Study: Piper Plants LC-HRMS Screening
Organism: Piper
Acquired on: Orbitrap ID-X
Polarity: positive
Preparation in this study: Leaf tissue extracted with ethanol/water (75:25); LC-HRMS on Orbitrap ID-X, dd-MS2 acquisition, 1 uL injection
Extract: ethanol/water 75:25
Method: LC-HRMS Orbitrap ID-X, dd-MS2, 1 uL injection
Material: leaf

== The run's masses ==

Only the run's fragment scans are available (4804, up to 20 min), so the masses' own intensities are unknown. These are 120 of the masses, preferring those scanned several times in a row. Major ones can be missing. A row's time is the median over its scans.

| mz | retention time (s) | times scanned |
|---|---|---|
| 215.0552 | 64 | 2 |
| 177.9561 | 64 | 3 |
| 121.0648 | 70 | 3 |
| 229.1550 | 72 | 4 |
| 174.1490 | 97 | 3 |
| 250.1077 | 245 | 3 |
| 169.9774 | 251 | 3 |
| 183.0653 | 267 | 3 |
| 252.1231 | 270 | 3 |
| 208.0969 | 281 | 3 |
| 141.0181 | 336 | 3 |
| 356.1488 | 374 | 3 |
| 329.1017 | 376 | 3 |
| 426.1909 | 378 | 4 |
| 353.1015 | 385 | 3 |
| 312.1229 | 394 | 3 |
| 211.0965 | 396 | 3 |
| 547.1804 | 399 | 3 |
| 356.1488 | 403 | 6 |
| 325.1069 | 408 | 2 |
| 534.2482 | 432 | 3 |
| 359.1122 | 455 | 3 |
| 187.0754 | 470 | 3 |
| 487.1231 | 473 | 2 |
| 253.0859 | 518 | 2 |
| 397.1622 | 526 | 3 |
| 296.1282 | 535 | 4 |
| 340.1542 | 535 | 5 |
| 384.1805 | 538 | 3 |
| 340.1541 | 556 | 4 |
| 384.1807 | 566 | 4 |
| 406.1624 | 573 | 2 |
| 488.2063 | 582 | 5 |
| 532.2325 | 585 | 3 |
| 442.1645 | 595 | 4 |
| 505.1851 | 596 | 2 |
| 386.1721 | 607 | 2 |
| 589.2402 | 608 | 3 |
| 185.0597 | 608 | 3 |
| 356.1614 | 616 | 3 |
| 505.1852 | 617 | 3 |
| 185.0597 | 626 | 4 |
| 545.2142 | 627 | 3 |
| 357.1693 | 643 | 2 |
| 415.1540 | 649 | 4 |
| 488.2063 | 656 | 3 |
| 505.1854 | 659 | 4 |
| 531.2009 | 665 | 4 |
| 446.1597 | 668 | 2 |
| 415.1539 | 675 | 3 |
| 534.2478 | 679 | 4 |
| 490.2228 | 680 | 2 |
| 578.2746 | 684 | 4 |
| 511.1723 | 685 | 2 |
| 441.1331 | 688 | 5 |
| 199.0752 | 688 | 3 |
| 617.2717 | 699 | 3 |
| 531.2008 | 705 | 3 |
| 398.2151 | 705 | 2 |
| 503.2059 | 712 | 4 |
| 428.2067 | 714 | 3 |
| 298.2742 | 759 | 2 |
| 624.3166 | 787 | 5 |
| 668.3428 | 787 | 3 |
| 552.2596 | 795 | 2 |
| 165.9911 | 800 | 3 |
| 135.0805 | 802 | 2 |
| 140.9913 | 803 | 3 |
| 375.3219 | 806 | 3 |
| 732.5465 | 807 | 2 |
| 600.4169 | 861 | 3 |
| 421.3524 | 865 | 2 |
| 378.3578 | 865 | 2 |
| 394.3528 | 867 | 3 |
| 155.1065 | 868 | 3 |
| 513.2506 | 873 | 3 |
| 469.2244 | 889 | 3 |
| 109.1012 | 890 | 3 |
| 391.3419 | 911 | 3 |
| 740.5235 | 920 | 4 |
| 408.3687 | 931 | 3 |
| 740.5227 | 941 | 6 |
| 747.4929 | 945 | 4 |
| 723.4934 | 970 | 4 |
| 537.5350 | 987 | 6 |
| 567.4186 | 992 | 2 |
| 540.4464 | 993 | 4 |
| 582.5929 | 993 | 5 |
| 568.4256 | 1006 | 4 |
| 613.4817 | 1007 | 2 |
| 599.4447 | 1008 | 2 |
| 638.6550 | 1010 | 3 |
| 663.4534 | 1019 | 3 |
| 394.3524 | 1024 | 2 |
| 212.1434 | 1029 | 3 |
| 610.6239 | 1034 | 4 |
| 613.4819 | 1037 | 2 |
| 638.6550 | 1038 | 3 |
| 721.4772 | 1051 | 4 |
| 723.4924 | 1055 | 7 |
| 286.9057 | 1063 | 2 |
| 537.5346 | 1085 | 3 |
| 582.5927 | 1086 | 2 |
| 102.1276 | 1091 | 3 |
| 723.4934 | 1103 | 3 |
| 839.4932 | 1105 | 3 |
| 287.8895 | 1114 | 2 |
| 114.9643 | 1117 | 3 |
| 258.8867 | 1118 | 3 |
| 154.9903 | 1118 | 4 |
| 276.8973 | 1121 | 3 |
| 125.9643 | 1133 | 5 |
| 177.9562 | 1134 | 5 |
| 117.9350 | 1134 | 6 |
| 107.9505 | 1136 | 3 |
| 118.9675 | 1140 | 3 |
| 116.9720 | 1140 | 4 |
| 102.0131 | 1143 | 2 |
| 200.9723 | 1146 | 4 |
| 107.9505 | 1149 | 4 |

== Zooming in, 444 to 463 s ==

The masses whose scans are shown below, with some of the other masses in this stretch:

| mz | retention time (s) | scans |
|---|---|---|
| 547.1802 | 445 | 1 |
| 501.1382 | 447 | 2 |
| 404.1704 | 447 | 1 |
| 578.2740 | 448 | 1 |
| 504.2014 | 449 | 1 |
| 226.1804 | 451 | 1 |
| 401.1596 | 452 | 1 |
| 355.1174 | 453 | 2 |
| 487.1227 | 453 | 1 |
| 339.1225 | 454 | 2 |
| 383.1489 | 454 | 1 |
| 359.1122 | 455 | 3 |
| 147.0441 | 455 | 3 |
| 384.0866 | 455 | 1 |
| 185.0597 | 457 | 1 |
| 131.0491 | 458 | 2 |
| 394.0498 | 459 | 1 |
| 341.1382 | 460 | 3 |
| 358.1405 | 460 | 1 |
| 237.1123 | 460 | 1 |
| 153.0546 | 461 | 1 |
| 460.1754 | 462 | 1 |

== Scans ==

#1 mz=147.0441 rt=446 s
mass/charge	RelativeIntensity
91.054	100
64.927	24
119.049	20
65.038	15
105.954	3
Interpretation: Composition C9H7O2+; not identified further. Estimated probability 1.00.
Fragment ions:
  119.049: C8H7O+ (loss of CO)
  91.054: C7H7+ (loss of C2O2)
  65.038: C5H5+ (loss of C4H2O2)

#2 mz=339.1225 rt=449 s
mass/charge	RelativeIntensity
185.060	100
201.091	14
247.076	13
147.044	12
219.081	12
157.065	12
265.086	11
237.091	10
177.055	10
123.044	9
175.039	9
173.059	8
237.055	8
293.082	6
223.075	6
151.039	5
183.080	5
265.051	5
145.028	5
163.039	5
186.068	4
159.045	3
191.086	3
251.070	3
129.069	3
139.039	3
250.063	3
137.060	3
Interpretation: Composition C20H19O5+; not identified further. Estimated probability 0.99.
Fragment ions:
  265.086: C17H13O3+ (loss of C3H6O2)
  247.076: C17H11O2+ (loss of C3H8O3)
  237.091: C16H13O2+ (loss of C4H6O3)
  223.075: C15H11O2+ (loss of C5H8O3)
  219.081: C16H11O+ (loss of C4H8O4)
  201.091: C13H13O2+ (loss of C7H6O3)
  185.060: C12H9O2+ (loss of C8H10O3)
  183.080: C13H11O+ (loss of C7H8O4)
  177.055: C10H9O3+ (loss of C10H10O2)
  175.039: C10H7O3+ (loss of C10H12O2)
  173.059: C11H9O2+ (loss of C9H10O3)
  163.039: C9H7O3+ (loss of C11H12O2)
  157.065: C11H9O+ (loss of C9H10O4)
  151.039: C8H7O3+ (loss of C12H12O2)
  147.044: C9H7O2+ (loss of C11H12O3)
  145.028: C9H5O2+ (loss of C11H14O3)
  123.044: C7H7O2+

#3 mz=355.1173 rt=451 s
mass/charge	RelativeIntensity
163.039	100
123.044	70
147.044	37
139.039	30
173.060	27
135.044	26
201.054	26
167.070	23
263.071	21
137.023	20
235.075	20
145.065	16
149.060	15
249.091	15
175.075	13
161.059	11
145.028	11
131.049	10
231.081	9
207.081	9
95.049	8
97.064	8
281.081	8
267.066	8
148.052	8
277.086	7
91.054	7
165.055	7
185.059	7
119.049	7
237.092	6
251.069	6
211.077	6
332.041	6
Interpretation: Composition C20H19O6+; not identified further. Estimated probability 0.91.
Fragment ions:
  251.069: C16H11O3+ (loss of C4H8O3)
  249.091: C17H13O2+ (loss of C3H6O4)
  235.075: C16H11O2+ (loss of C4H8O4)
  231.081: C17H11O+ (loss of C3H8O5)
  201.054: C12H9O3+ (loss of C8H10O3)
  185.059: C12H9O2+ (loss of C8H10O4)
  175.075: C11H11O2+ (loss of C9H8O4)
  173.060: C11H9O2+ (loss of C9H10O4)
  167.070: C9H11O3+ (loss of C11H8O3)
  165.055: C9H9O3+ (loss of C11H10O3)
  163.039: C9H7O3+ (loss of C11H12O3)
  161.059: C10H9O2+ (loss of C10H10O4)
  149.060: C9H9O2+
  147.044: C9H7O2+
  145.065: C10H9O+
  145.028: C9H5O2+
  139.039: C7H7O3+
  137.023: C7H5O3+
  135.044: C8H7O2+
  131.049: C9H7O+
  123.044: C7H7O2+
  119.049: C8H7O+
  97.064: C6H9O+
  95.049: C6H7O+
  91.054: C7H7+

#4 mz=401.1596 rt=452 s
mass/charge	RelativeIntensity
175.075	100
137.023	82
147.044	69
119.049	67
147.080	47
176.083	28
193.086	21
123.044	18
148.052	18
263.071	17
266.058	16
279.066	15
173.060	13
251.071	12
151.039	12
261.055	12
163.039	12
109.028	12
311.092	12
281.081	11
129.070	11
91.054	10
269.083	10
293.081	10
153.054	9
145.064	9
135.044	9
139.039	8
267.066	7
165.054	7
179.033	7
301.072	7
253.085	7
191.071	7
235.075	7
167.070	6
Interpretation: C22H25O7+; most likely C22H24O7 as [M+H]+. No structure assigned. Estimated probability 0.74.
Fragment ions:
  281.081: C17H13O4+ (loss of C5H12O3)
  253.085: C16H13O3+ (loss of C6H12O4)
  235.075: C16H11O2+ (loss of C6H14O5)
  193.086: C11H13O3+
  179.033: C9H7O4+
  176.083: C11H12O2+•
  175.075: C11H11O2+
  173.060: C11H9O2+
  167.070: C9H11O3+
  165.054: C9H9O3+
  163.039: C9H7O3+
  153.054: C8H9O3+
  151.039: C8H7O3+
  148.052: C9H8O2+•
  147.080: C10H11O+
  147.044: C9H7O2+
  145.064: C10H9O+
  139.039: C7H7O3+
  137.023: C7H5O3+
  135.044: C8H7O2+
  129.070: C10H9+
  123.044: C7H7O2+
  119.049: C8H7O+
  109.028: C6H5O2+
  91.054: C7H7+

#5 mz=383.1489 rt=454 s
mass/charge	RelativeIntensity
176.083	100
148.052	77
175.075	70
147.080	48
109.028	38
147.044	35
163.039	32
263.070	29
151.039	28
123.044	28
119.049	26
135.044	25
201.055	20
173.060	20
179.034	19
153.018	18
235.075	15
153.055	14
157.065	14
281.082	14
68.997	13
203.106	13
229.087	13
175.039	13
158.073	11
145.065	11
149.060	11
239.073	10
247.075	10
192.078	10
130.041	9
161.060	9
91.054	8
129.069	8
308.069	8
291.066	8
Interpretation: C22H23O6+; most likely C22H22O6 as [M+H]+. No structure assigned. Estimated probability 0.80.
Fragment ions:
  263.070: C17H11O3+ (loss of C5H12O3)
  247.075: C17H11O2+ (loss of C5H12O4)
  235.075: C16H11O2+ (loss of C6H12O4)
  203.106: C13H15O2+ (loss of C9H8O4)
  201.055: C12H9O3+ (loss of C10H14O3)
  179.034: C9H7O4+
  176.083: C11H12O2+•
  175.075: C11H11O2+
  175.039: C10H7O3+
  173.060: C11H9O2+
  163.039: C9H7O3+
  161.060: C10H9O2+
  158.073: C11H10O+•
  157.065: C11H9O+
  153.055: C8H9O3+
  153.018: C7H5O4+
  151.039: C8H7O3+
  149.060: C9H9O2+
  148.052: C9H8O2+•
  147.080: C10H11O+
  147.044: C9H7O2+
  145.065: C10H9O+
  135.044: C8H7O2+
  129.069: C10H9+
  123.044: C7H7O2+
  119.049: C8H7O+
  109.028: C6H5O2+
  91.054: C7H7+
  68.997: C3HO2+

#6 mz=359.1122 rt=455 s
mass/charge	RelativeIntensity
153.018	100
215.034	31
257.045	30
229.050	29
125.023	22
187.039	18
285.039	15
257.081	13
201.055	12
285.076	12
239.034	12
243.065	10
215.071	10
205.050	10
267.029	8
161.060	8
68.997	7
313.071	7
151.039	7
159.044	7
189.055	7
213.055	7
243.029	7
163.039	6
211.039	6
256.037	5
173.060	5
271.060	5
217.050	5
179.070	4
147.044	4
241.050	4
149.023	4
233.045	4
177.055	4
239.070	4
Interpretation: C19H19O7+; most likely C19H18O7 as [M+H]+. No structure assigned. Estimated probability 0.82.
Fragment ions:
  313.071: C17H13O6+ (loss of C2H6O)
  285.039: C15H9O6+ (loss of C4H10O)
  271.060: C15H11O5+ (loss of C4H8O2)
  257.081: C15H13O4+ (loss of C4H6O3)
  257.045: C14H9O5+ (loss of C5H10O2)
  243.065: C14H11O4+ (loss of C5H8O3)
  241.050: C14H9O4+ (loss of C5H10O3)
  239.070: C15H11O3+ (loss of C4H8O4)
  233.045: C12H9O5+ (loss of C7H10O2)
  229.050: C13H9O4+ (loss of C6H10O3)
  217.050: C12H9O4+ (loss of C7H10O3)
  215.034: C12H7O4+ (loss of C7H12O3)
  213.055: C13H9O3+ (loss of C6H10O4)
  211.039: C13H7O3+ (loss of C6H12O4)
  205.050: C11H9O4+ (loss of C8H10O3)
  201.055: C12H9O3+ (loss of C7H10O4)
  189.055: C11H9O3+ (loss of C8H10O4)
  187.039: C11H7O3+ (loss of C8H12O4)
  179.070: C10H11O3+ (loss of C9H8O4)
  177.055: C10H9O3+ (loss of C9H10O4)
  173.060: C11H9O2+ (loss of C8H10O5)
  163.039: C9H7O3+ (loss of C10H12O4)
  161.060: C10H9O2+ (loss of C9H10O5)
  159.044: C10H7O2+
  153.018: C7H5O4+
  151.039: C8H7O3+
  149.023: C8H5O3+
  147.044: C9H7O2+
  125.023: C6H5O3+
  68.997: C3HO2+

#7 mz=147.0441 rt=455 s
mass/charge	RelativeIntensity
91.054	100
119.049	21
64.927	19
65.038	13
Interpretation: Composition C9H7O2+; not identified further. Estimated probability 1.00.
Fragment ions:
  119.049: C8H7O+ (loss of CO)
  91.054: C7H7+ (loss of C2O2)
  65.038: C5H5+ (loss of C4H2O2)

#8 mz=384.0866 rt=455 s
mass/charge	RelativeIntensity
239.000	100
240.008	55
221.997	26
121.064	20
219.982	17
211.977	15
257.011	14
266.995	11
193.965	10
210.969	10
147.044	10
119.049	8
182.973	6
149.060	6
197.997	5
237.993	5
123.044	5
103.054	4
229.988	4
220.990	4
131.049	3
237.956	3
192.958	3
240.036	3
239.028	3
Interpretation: Small ions: 121.064 C8H9O+, 119.049 C8H7O+. Candidate ion formulas, none certain: C15H18N3O7S+ 0.15.

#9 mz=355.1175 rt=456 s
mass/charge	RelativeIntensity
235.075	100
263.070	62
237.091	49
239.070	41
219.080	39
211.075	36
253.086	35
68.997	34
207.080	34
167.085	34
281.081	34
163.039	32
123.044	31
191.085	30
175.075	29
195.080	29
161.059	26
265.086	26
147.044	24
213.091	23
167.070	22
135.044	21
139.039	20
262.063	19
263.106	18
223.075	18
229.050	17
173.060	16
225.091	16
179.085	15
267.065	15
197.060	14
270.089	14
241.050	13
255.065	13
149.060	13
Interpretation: C20H19O6+; most likely C20H18O6 as [M+H]+. No structure assigned. Estimated probability 0.92.
Fragment ions:
  281.081: C17H13O4+ (loss of C3H6O2)
  270.089: C16H14O4+•
  267.065: C16H11O4+ (loss of C4H8O2)
  265.086: C17H13O3+ (loss of C3H6O3)
  263.106: C18H15O2+ (loss of C2H4O4)
  263.070: C17H11O3+ (loss of C3H8O3)
  262.063: C17H10O3+•
  255.065: C15H11O4+ (loss of C5H8O2)
  253.086: C16H13O3+ (loss of C4H6O3)
  239.070: C15H11O3+ (loss of C5H8O3)
  237.091: C16H13O2+ (loss of C4H6O4)
  235.075: C16H11O2+ (loss of C4H8O4)
  229.050: C13H9O4+ (loss of C7H10O2)
  225.091: C15H13O2+ (loss of C5H6O4)
  223.075: C15H11O2+ (loss of C5H8O4)
  219.080: C16H11O+ (loss of C4H8O5)
  213.091: C14H13O2+ (loss of C6H6O4)
  211.075: C14H11O2+ (loss of C6H8O4)
  207.080: C15H11O+ (loss of C5H8O5)
  197.060: C13H9O2+ (loss of C7H10O4)
  195.080: C14H11O+ (loss of C6H8O5)
  191.085: C15H11+ (loss of C5H8O6)
  179.085: C14H11+ (loss of C6H8O6)
  175.075: C11H11O2+ (loss of C9H8O4)
  173.060: C11H9O2+ (loss of C9H10O4)
  167.085: C13H11+ (loss of C7H8O6)
  167.070: C9H11O3+ (loss of C11H8O3)
  163.039: C9H7O3+ (loss of C11H12O3)
  161.059: C10H9O2+ (loss of C10H10O4)
  149.060: C9H9O2+
  147.044: C9H7O2+
  139.039: C7H7O3+
  135.044: C8H7O2+
  123.044: C7H7O2+
  68.997: C3HO2+

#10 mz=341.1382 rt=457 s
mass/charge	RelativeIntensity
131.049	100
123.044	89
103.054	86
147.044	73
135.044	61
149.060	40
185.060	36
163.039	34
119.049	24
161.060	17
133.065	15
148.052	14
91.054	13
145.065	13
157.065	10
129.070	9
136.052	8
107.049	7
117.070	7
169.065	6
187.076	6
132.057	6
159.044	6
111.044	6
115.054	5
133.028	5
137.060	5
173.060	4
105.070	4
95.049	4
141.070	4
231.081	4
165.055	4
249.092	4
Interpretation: Composition C20H21O5+; not identified further. Estimated probability 1.00.
Fragment ions:
  187.076: C12H11O2+ (loss of C8H10O3)
  185.060: C12H9O2+ (loss of C8H12O3)
  173.060: C11H9O2+ (loss of C9H12O3)
  169.065: C12H9O+ (loss of C8H12O4)
  163.039: C9H7O3+ (loss of C11H14O2)
  161.060: C10H9O2+ (loss of C10H12O3)
  159.044: C10H7O2+ (loss of C10H14O3)
  157.065: C11H9O+ (loss of C9H12O4)
  149.060: C9H9O2+ (loss of C11H12O3)
  148.052: C9H8O2+•
  147.044: C9H7O2+ (loss of C11H14O3)
  145.065: C10H9O+ (loss of C10H12O4)
  137.060: C8H9O2+
  135.044: C8H7O2+
  133.065: C9H9O+
  133.028: C8H5O2+
  131.049: C9H7O+
  129.070: C10H9+
  123.044: C7H7O2+
  119.049: C8H7O+
  117.070: C9H9+
  115.054: C9H7+
  111.044: C6H7O2+
  107.049: C7H7O+
  105.070: C8H9+
  103.054: C8H7+
  95.049: C6H7O+
  91.054: C7H7+

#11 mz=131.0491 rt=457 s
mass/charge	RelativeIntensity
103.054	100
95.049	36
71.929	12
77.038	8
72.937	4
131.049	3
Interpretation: Composition C9H7O+; not identified further. Estimated probability 1.00.
Fragment ions:
  131.049: C9H7O+ precursor
  103.054: C8H7+ (loss of CO)
  77.038: C6H5+ (loss of C3H2O)

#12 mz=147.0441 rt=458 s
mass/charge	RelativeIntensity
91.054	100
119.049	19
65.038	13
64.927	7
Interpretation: Composition C9H7O2+; not identified further. Estimated probability 1.00.
Fragment ions:
  119.049: C8H7O+ (loss of CO)
  91.054: C7H7+ (loss of C2O2)
  65.038: C5H5+ (loss of C4H2O2)

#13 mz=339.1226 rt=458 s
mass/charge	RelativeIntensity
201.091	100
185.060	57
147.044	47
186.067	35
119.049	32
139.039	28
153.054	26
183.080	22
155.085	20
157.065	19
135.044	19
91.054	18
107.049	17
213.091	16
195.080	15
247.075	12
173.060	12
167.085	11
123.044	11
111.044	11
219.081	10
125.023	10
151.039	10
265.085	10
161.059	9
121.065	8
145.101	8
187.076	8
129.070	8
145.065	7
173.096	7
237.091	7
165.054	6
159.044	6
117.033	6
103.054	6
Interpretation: Composition C20H19O5+; not identified further. Estimated probability 0.99.
Fragment ions:
  265.085: C17H13O3+ (loss of C3H6O2)
  247.075: C17H11O2+ (loss of C3H8O3)
  237.091: C16H13O2+ (loss of C4H6O3)
  219.081: C16H11O+ (loss of C4H8O4)
  213.091: C14H13O2+ (loss of C6H6O3)
  201.091: C13H13O2+ (loss of C7H6O3)
  195.080: C14H11O+ (loss of C6H8O4)
  187.076: C12H11O2+ (loss of C8H8O3)
  186.067: C12H10O2+•
  185.060: C12H9O2+ (loss of C8H10O3)
  183.080: C13H11O+ (loss of C7H8O4)
  173.096: C12H13O+ (loss of C8H6O4)
  173.060: C11H9O2+ (loss of C9H10O3)
  167.085: C13H11+ (loss of C7H8O5)
  165.054: C9H9O3+ (loss of C11H10O2)
  161.059: C10H9O2+ (loss of C10H10O3)
  159.044: C10H7O2+ (loss of C10H12O3)
  157.065: C11H9O+ (loss of C9H10O4)
  155.085: C12H11+ (loss of C8H8O5)
  153.054: C8H9O3+ (loss of C12H10O2)
  151.039: C8H7O3+ (loss of C12H12O2)
  147.044: C9H7O2+ (loss of C11H12O3)
  145.101: C11H13+ (loss of C9H6O5)
  145.065: C10H9O+ (loss of C10H10O4)
  139.039: C7H7O3+
  135.044: C8H7O2+
  129.070: C10H9+
  125.023: C6H5O3+
  123.044: C7H7O2+
  121.065: C8H9O+
  119.049: C8H7O+
  117.033: C8H5O+
  111.044: C6H7O2+
  107.049: C7H7O+
  103.054: C8H7+
  91.054: C7H7+

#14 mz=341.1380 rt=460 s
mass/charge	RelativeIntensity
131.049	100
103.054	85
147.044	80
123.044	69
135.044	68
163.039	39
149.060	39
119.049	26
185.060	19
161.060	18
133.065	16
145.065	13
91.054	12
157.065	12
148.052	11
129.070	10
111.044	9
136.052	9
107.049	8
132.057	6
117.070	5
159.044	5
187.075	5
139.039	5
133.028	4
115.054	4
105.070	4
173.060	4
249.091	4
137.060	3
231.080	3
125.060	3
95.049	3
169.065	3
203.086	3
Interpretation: Composition C20H21O5+; not identified further. Estimated probability 1.00.
Fragment ions:
  187.075: C12H11O2+ (loss of C8H10O3)
  185.060: C12H9O2+ (loss of C8H12O3)
  163.039: C9H7O3+ (loss of C11H14O2)
  161.060: C10H9O2+ (loss of C10H12O3)
  159.044: C10H7O2+ (loss of C10H14O3)
  157.065: C11H9O+ (loss of C9H12O4)
  149.060: C9H9O2+ (loss of C11H12O3)
  148.052: C9H8O2+•
  147.044: C9H7O2+ (loss of C11H14O3)
  145.065: C10H9O+ (loss of C10H12O4)
  139.039: C7H7O3+
  135.044: C8H7O2+
  133.065: C9H9O+
  133.028: C8H5O2+
  131.049: C9H7O+
  129.070: C10H9+
  123.044: C7H7O2+
  119.049: C8H7O+
  117.070: C9H9+
  115.054: C9H7+
  111.044: C6H7O2+
  107.049: C7H7O+
  103.054: C8H7+
  91.054: C7H7+

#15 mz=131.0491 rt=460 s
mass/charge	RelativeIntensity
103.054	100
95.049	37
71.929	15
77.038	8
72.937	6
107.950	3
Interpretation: Composition C9H7O+; not identified further. Estimated probability 1.00.
Fragment ions:
  103.054: C8H7+ (loss of CO)
  77.038: C6H5+ (loss of C3H2O)

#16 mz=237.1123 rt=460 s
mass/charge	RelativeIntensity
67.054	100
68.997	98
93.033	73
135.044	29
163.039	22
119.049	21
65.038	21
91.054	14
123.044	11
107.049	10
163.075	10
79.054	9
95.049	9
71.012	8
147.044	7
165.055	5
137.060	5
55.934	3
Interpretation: C13H17O4+; most likely C13H16O4 as [M+H]+. No structure assigned. Estimated probability 0.96.
Fragment ions:
  165.055: C9H9O3+ (loss of C4H8O)
  163.075: C10H11O2+ (loss of C3H6O2)
  163.039: C9H7O3+ (loss of C4H10O)
  147.044: C9H7O2+ (loss of C4H10O2)
  137.060: C8H9O2+ (loss of C5H8O2)
  135.044: C8H7O2+ (loss of C5H10O2)
  123.044: C7H7O2+ (loss of C6H10O2)
  119.049: C8H7O+ (loss of C5H10O3)
  107.049: C7H7O+ (loss of C6H10O3)
  95.049: C6H7O+ (loss of C7H10O3)
  93.033: C6H5O+ (loss of C7H12O3)
  91.054: C7H7+ (loss of C6H10O4)
  79.054: C6H7+ (loss of C7H10O4)
  71.012: C3H3O2+ (loss of C10H14O2)
  68.997: C3HO2+ (loss of C10H16O2)
  67.054: C5H7+ (loss of C8H10O4)
  65.038: C5H5+ (loss of C8H12O4)

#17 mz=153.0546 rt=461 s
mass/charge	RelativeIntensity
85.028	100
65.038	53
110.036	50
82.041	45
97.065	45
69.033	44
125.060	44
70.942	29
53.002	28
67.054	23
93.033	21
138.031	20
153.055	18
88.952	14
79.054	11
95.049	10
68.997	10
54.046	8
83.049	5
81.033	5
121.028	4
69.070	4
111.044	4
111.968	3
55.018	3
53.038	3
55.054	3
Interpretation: Composition C8H9O3+; not identified further. Estimated probability 1.00.
Fragment ions:
  153.055: C8H9O3+ precursor
  138.031: C7H6O3+•
  125.060: C7H9O2+ (loss of CO)
  121.028: C7H5O2+ (loss of CH4O)
  110.036: C6H6O2+•
  97.065: C6H9O+ (loss of C2O2)
  95.049: C6H7O+ (loss of C2H2O2)
  93.033: C6H5O+ (loss of C2H4O2)
  85.028: C4H5O2+ (loss of C4H4O)
  83.049: C5H7O+ (loss of C3H2O2)
  81.033: C5H5O+ (loss of C3H4O2)
  79.054: C6H7+ (loss of C2H2O3)
  69.070: C5H9+ (loss of C3O3)
  69.033: C4H5O+ (loss of C4H4O2)
  68.997: C3HO2+ (loss of C5H8O)
  67.054: C5H7+ (loss of C3H2O3)
  65.038: C5H5+ (loss of C3H4O3)
  53.002: C3HO+ (loss of C5H8O2)

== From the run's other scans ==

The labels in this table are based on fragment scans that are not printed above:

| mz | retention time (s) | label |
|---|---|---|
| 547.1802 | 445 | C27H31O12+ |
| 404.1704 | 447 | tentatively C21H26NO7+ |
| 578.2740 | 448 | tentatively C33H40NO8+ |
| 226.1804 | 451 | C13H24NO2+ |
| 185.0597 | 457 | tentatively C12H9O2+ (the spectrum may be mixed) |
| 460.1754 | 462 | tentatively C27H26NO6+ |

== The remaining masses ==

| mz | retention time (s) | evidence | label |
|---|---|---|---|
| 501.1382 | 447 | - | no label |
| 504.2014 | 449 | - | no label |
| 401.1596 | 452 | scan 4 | probably C22H24O7 [M+H]+ |
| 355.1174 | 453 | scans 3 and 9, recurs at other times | probably C20H18O6 [M+H]+ (perhaps background, or a peak's tail) |
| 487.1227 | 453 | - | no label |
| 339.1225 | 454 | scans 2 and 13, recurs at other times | C20H19O5+ (perhaps background, or a peak's tail) |
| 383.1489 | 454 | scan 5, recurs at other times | probably C22H22O6 [M+H]+ (perhaps background, or a peak's tail) |
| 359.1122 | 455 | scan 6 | probably C19H18O7 [M+H]+ |
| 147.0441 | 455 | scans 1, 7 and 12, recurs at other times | C9H7O2+ (perhaps background, or a peak's tail) |
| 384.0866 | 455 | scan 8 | no label |
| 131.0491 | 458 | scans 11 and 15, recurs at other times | C9H7O+ (perhaps background, or a peak's tail) |
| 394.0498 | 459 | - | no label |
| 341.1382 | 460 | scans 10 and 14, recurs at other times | C20H21O5+ (perhaps background, or a peak's tail) |
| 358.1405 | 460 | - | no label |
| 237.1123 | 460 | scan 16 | probably C13H16O4 [M+H]+ |
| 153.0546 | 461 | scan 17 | C8H9O3+ |